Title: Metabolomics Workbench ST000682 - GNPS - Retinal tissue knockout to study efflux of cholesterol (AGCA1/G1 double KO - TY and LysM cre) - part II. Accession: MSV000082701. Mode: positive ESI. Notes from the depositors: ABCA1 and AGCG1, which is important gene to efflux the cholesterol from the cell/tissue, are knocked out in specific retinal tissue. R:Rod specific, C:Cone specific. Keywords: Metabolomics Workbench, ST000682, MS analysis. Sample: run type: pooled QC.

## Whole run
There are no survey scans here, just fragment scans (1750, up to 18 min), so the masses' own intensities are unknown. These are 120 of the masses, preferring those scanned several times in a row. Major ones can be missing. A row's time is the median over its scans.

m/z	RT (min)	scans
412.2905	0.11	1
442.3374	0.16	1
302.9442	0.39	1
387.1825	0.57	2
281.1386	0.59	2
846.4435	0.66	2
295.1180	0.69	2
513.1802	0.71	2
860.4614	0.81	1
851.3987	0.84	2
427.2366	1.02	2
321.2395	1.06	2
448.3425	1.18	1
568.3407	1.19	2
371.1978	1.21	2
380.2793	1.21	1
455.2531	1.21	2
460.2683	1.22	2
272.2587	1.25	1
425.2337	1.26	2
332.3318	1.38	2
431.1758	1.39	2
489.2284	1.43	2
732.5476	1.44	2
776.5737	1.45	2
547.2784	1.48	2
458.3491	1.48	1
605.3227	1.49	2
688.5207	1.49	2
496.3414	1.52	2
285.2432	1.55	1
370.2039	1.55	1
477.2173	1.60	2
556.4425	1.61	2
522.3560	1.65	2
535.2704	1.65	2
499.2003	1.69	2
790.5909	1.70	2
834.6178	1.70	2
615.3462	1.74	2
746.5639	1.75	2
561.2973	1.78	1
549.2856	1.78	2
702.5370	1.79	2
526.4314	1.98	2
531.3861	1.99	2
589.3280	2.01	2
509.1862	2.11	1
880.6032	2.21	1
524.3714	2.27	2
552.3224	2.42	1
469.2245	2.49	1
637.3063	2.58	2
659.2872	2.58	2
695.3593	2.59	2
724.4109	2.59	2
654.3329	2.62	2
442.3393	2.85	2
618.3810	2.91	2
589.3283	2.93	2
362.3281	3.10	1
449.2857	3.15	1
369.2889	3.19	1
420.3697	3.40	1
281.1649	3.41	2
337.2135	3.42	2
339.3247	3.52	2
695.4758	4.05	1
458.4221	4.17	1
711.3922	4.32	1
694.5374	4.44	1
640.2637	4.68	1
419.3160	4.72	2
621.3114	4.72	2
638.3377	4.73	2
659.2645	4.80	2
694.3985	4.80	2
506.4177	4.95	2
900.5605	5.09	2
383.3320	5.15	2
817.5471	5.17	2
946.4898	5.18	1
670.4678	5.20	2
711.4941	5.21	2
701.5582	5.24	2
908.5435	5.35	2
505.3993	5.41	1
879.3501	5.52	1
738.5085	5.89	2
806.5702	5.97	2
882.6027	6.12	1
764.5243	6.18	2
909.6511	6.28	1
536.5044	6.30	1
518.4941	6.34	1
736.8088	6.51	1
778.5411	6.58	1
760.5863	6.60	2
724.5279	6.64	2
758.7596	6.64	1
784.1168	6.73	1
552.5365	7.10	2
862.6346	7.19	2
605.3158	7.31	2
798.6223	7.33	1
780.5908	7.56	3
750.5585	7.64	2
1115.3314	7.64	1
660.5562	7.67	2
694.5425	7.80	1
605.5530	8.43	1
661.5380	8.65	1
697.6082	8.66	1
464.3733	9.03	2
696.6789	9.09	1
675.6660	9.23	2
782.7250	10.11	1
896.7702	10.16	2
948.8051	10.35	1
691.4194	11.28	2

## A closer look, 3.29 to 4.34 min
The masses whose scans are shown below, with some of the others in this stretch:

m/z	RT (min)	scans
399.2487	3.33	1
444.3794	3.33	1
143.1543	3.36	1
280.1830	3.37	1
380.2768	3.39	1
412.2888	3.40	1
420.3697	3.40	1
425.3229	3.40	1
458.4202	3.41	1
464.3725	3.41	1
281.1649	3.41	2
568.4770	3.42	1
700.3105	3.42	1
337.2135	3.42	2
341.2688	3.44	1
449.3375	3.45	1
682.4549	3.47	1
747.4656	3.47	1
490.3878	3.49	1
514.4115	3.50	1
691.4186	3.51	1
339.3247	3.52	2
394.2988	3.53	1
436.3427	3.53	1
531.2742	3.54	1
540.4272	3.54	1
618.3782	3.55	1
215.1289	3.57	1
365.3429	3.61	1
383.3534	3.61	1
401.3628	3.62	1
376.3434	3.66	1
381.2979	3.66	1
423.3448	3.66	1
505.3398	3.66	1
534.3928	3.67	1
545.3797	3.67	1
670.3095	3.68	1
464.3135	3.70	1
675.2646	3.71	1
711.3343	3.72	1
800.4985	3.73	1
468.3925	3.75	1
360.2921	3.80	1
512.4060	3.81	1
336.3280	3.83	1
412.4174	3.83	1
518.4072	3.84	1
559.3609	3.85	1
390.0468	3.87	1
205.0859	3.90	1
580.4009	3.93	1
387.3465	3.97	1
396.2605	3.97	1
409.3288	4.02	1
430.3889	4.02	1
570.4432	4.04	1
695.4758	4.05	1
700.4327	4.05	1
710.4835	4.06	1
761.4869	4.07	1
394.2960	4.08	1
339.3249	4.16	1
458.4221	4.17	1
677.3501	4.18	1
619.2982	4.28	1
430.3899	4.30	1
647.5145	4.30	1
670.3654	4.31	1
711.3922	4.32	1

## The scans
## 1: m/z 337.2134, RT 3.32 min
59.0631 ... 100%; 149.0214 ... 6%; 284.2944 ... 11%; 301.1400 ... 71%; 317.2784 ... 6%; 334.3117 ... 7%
Reads as metal adduct ion. Confidence 0.54.

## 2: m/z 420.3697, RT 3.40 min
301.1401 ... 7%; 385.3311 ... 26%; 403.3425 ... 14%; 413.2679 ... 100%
Ion formula probably C23H50NO5+. Another ion of the same compound would help confirm this. Much of the strong signal is not assigned to this ion.

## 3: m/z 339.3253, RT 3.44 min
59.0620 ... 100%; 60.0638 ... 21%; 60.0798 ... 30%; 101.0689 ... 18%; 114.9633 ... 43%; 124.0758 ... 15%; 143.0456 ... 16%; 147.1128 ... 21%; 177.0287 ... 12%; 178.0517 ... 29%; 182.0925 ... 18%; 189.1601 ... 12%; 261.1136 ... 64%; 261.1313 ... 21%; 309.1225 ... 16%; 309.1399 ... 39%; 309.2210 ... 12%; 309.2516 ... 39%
By mass alone: 124.0758 C7H10NO+, 60.0798 C3H10N+.

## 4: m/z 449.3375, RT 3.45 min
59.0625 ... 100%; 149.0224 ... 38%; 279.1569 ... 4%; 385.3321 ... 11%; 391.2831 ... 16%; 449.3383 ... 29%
Ion formula probably C29H46NaO2+. May be an in-source fragment. Much of the strong signal is not assigned to this ion.

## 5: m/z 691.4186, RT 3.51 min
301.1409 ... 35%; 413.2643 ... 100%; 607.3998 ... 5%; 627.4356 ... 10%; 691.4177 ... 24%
C40H60NaO8+; most likely C40H60O8 as [M+Na]+. No structure assigned. Confidence 0.96.
Peak assignments:
- 691.4177 = precursor
- 413.2643 = C24H38NaO4+
- 301.1409 = C16H22NaO4+
Structure candidates for C40H60O8 [M+Na]+, most likely first:
- CCC(C)C(=O)c1c(O)c(CC=C(C)C)c(O)c(C(CCCCC(C)C)c2c(O)c(CC=C(C)C)c(O)c(C(O)C(C)CC)c2O)c1O (in silico) (0.19)
- not listed (0.81)

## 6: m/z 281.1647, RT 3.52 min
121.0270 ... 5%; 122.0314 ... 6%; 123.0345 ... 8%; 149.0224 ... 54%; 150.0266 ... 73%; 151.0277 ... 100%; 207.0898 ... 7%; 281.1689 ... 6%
Ion formula probably C16H23O4+. What was isolated is the M+2 isotope of that ion.

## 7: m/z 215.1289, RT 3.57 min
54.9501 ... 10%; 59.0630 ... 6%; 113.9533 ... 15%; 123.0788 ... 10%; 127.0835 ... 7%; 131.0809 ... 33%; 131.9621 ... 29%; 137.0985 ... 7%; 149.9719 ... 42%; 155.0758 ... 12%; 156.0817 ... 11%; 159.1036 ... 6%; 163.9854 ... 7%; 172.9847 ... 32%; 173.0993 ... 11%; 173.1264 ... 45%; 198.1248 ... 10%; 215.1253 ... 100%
Unknown.

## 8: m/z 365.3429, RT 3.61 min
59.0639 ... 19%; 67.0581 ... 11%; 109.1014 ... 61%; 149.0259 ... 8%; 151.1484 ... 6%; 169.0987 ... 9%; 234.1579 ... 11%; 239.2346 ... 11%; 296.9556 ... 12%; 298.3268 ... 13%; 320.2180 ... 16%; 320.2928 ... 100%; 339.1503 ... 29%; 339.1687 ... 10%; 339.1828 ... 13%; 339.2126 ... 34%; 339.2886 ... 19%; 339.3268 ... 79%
By mass alone: 151.1484 C11H19+, 109.1014 C8H13+.

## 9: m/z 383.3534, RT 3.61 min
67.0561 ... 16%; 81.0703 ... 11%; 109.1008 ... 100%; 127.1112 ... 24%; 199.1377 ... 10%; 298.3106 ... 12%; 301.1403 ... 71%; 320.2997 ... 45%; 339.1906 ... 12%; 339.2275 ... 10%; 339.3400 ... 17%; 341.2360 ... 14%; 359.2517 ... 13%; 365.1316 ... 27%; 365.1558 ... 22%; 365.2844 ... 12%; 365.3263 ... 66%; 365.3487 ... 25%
Ion formula probably C24H47O3+.

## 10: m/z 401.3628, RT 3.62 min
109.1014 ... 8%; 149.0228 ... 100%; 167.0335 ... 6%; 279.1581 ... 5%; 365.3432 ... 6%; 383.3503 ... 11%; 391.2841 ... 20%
Ion formula probably C24H49O4+. A better scan would help confirm this.

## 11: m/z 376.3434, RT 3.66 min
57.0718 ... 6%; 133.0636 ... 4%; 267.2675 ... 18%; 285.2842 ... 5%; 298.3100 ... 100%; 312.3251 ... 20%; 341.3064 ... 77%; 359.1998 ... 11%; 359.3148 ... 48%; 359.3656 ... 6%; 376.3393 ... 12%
Ion formula C21H46NO4+; adduct and structure open. Confidence 1.00. Likely class: Glycerolipids.
Peak assignments:
- 376.3393 = precursor
- 359.3148 = C21H43O4+ (loss of NH3)
- 341.3064 = C21H41O3+ (loss of H2O + NH3)
- 312.3251 = C20H42NO+ (loss of CH2O2 + H2O)
- 298.3100 = C19H40NO+ (loss of C2H6O3)
- 267.2675 = C18H35O+

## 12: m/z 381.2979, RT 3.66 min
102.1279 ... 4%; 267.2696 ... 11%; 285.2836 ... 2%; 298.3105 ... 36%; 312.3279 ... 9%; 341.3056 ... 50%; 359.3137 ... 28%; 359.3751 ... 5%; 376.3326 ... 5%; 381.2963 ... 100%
Ion formula C21H42NaO4+; adduct and structure open. Another ion of the same compound would help confirm this.

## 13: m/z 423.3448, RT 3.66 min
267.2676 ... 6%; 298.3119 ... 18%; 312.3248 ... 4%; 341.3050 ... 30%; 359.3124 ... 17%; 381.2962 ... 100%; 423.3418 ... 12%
C24H48NaO4+; most likely C24H48O4 as [M+Na]+. No structure assigned. Another ion of the same compound would help confirm this. Confidence 0.82.
Peak assignments:
- 423.3418 = precursor
- 381.2962 = C21H42NaO4+ (loss of C3H6)
- 341.3050 = C21H41O3+ (loss of C3H7NaO)
- 267.2676 = C18H35O+

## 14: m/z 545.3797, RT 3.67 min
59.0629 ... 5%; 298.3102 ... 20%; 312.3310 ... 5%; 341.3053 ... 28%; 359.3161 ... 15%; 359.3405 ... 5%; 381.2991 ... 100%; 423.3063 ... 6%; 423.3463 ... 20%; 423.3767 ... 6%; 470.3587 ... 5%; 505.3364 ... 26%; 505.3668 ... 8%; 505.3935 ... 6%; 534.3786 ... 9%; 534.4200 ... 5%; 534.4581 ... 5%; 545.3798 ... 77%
Formula candidates: C28H53N2O8+ 0.14.

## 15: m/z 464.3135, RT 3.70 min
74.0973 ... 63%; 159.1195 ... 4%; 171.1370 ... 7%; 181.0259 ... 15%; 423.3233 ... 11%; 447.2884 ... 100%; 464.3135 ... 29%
Formula candidates: C23H47NO6P+ 0.78; C28H43NNaO3+ 0.17. If C23H47NO6P+: fragments: 447.2884 C23H44O6P+, 181.0259 C5H10O5P+, 171.1370 C10H19O2+, 74.0973 C4H12N+.

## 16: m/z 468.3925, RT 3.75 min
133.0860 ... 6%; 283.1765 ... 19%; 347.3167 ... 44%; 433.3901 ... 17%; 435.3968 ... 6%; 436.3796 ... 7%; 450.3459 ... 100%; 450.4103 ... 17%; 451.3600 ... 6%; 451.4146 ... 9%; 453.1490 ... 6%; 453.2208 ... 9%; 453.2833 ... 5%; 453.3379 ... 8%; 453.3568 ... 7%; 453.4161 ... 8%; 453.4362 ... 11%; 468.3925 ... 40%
Ion formula probably C24H54NO7+. The call may need more than this one scan. Much of the strong signal is not assigned to this ion.

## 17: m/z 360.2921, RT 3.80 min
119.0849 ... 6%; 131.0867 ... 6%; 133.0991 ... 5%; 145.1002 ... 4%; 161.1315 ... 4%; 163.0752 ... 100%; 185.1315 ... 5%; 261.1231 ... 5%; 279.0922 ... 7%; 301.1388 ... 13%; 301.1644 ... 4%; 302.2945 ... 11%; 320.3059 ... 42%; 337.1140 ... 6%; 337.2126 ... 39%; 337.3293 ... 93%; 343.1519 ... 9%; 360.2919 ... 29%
Ion formula C23H38NO2+; adduct and structure open. A better scan would help confirm this.

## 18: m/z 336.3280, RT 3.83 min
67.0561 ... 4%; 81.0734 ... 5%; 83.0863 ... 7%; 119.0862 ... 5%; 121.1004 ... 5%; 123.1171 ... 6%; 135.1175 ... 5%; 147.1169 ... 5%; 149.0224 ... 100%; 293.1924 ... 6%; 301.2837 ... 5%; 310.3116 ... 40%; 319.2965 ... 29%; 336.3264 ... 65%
Ion formula C22H42NO+; adduct and structure open. A better scan would help confirm this.

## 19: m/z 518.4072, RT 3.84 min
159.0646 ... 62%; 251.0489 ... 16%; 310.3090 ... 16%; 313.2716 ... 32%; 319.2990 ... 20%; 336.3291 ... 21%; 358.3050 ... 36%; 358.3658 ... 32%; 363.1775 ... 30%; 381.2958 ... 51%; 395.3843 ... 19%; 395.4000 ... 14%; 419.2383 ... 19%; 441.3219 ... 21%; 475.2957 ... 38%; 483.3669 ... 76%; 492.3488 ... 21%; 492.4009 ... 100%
Neutral losses: H2O + NH3 to 483.3669. Formula candidates: C28H56NO7+ 0.30.

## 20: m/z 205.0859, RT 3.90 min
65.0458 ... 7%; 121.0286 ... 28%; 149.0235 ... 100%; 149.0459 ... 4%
Ion formula C12H13O3+; adduct and structure open. May be an in-source fragment. Confidence 1.00.
Peak assignments:
- 149.0235 = C8H5O3+ (loss of C4H8)
- 121.0286 = C7H5O2+ (loss of C5H8O)

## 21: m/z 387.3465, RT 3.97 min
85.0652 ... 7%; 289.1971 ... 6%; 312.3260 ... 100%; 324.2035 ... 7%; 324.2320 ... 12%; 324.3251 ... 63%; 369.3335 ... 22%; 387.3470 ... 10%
Neutral losses: H2O to 369.3335. By mass alone: 85.0652 C5H9O+.

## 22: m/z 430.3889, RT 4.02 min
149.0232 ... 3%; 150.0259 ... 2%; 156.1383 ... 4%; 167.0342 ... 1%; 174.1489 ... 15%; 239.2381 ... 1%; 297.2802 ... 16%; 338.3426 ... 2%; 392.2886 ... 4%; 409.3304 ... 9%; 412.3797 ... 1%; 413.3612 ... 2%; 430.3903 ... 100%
C25H52NO4+; most likely C25H51NO4 as [M+H]+. No structure assigned. Confidence 0.92.
Peak assignments:
- 430.3903 = precursor
- 413.3612 = C25H49O4+ (loss of NH3)
- 412.3797 = C25H50NO3+ (loss of H2O)
- 338.3426 = C22H44NO+ (loss of C3H8O3)
- 297.2802 = C19H37O2+
- 239.2381 = C16H31O+
- 174.1489 = C9H20NO2+
- 156.1383 = C9H18NO+
Structure candidates for C25H51NO4 [M+H]+, most likely first:
- CCCCCCCCCCCCCCCC(=O)OC(C)CN(CC(C)O)CC(C)O (in silico) (0.17)
- not listed (0.83)

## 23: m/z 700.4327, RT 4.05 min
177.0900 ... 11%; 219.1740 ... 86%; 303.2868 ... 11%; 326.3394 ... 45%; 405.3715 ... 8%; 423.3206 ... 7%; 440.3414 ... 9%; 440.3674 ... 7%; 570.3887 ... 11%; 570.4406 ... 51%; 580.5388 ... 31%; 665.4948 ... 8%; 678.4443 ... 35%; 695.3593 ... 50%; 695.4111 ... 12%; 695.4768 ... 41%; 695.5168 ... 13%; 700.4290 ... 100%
Ion formula probably C42H58N3O6+. Confidence 0.57.
Peak assignments:
- 700.4290 = precursor
- 570.4406 = C38H56N3O+
- 570.3887 = C33H52N3O5+
- 423.3206 = C24H43N2O4+
- 405.3715 = C27H49O2+
- 326.3394 = C21H44NO+
- 219.1740 = C15H23O+
- 177.0900 = C11H13O2+
Structure candidates for C42H57N3O6 [M+H]+, most likely first:
- Cc1cc(Cn2c(=O)n(Cc3cc(C(C)(C)C)c(O)c(C(C)(C)C)c3)c(=O)n(Cc3cc(C)cc(C(C)(C)C)c3O)c2=O)c(O)c(C(C)(C)C)c1 (0.04)
- Cc1cc(Cn2c(=O)n(Cc3cc(C(C)(C)C)c(O)c(C(C)(C)C)c3)c(=O)n(Cc3cc(C(C)(C)C)c(O)c(C(C)(C)C)c3)c2=O)cc(C)c1O (0.04)
- Cc1cc(Cn2c(=O)n(Cc3cc(C)c(O)c(C(C)(C)C)c3)c(=O)n(Cc3cc(C(C)(C)C)c(O)c(C(C)(C)C)c3)c2=O)cc(C(C)(C)C)c1O (0.04)
- not listed (0.88)

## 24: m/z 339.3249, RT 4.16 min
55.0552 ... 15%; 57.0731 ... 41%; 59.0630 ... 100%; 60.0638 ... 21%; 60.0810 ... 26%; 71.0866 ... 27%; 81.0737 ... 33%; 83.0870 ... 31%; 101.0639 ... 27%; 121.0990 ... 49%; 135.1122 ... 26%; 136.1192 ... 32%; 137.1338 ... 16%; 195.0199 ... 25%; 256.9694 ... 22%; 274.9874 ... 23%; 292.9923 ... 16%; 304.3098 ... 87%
By mass alone: 135.1122 C5H15N2O2+, 60.0810 C3H10N+.

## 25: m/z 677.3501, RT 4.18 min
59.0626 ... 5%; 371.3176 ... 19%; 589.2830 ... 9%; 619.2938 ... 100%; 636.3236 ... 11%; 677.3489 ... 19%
Formula candidates: C31H53N2O14+ 0.08.

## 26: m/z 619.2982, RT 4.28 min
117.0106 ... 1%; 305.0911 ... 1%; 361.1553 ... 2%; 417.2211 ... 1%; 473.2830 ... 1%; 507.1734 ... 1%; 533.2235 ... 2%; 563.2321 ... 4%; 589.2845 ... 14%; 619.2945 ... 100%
Neutral losses: CH2O to 589.2845, C4H8 to 563.2321.

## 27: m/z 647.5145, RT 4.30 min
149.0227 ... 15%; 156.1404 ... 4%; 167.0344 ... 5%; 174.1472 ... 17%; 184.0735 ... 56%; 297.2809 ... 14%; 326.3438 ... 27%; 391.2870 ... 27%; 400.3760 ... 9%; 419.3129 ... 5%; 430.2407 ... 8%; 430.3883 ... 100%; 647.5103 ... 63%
sphingomyelin; SM 30:1;O2; C35H71N2O6P; [M+H]+.
Peak assignments:
- 647.5103 = precursor
- 400.3760 = C24H50NO3+
- 184.0735 = C5H15NO4P+
- 149.0227 = C8H5O3+

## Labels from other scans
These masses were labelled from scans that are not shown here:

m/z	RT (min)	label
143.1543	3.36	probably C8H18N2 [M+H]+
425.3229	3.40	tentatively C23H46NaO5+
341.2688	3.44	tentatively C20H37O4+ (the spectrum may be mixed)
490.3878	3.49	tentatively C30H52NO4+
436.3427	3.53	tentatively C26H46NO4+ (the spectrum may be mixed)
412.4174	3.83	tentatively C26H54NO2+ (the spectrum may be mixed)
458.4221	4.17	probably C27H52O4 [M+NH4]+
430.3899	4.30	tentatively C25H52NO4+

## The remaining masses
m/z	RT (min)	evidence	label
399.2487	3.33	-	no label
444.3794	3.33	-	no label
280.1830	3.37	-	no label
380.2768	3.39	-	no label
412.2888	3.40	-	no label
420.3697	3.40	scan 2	tentatively C23H50NO5+ (the spectrum may be mixed)
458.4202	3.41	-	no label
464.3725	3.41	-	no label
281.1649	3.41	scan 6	perhaps an isotope peak of C16H23O4+
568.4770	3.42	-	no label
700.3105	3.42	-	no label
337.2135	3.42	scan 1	probably a metal adduct ion
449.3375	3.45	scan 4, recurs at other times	tentatively C29H46NaO2+ (the spectrum may be mixed) (perhaps background, or a peak's tail)
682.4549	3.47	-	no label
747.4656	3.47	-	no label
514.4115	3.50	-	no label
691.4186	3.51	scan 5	probably C40H60O8 [M+Na]+
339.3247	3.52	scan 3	no label
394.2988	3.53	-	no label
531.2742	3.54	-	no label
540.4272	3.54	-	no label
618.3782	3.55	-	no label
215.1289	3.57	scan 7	no label
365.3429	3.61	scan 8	no label
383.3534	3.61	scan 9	tentatively C24H47O3+
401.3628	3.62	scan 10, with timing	probably [M+H]+ of the molecule that gives 423.3448 (C24H48O4)
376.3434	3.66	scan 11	C21H46NO4+
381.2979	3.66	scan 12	probably C21H42NaO4+
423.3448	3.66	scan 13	probably C24H48O4 [M+Na]+
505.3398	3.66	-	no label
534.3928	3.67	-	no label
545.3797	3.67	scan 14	no label
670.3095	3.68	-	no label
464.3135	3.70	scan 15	no label
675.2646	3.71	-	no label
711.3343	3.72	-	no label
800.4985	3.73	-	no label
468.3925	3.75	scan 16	tentatively C24H54NO7+ (the spectrum may be mixed)
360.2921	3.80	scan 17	probably C23H38NO2+
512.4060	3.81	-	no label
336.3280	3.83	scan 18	probably C22H42NO+
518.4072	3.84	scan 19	no label
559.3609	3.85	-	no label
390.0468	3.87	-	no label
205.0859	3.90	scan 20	C12H13O3+
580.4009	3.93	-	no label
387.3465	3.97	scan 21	no label
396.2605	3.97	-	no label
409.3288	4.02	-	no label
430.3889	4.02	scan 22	probably C25H51NO4 [M+H]+
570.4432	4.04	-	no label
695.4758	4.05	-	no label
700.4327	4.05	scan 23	tentatively C42H58N3O6+
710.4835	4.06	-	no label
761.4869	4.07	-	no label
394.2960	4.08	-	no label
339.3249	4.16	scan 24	no label
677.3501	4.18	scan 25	no label
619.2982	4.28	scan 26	no label
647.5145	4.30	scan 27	SM 30:1;O2, C35H71N2O6P [M+H]+
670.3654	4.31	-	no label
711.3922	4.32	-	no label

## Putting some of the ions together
- At 3.66 min, 2 masses probably come from one molecule, C24H48O4: 423.3448 [M+Na]+ and 401.3628 [M+H]+.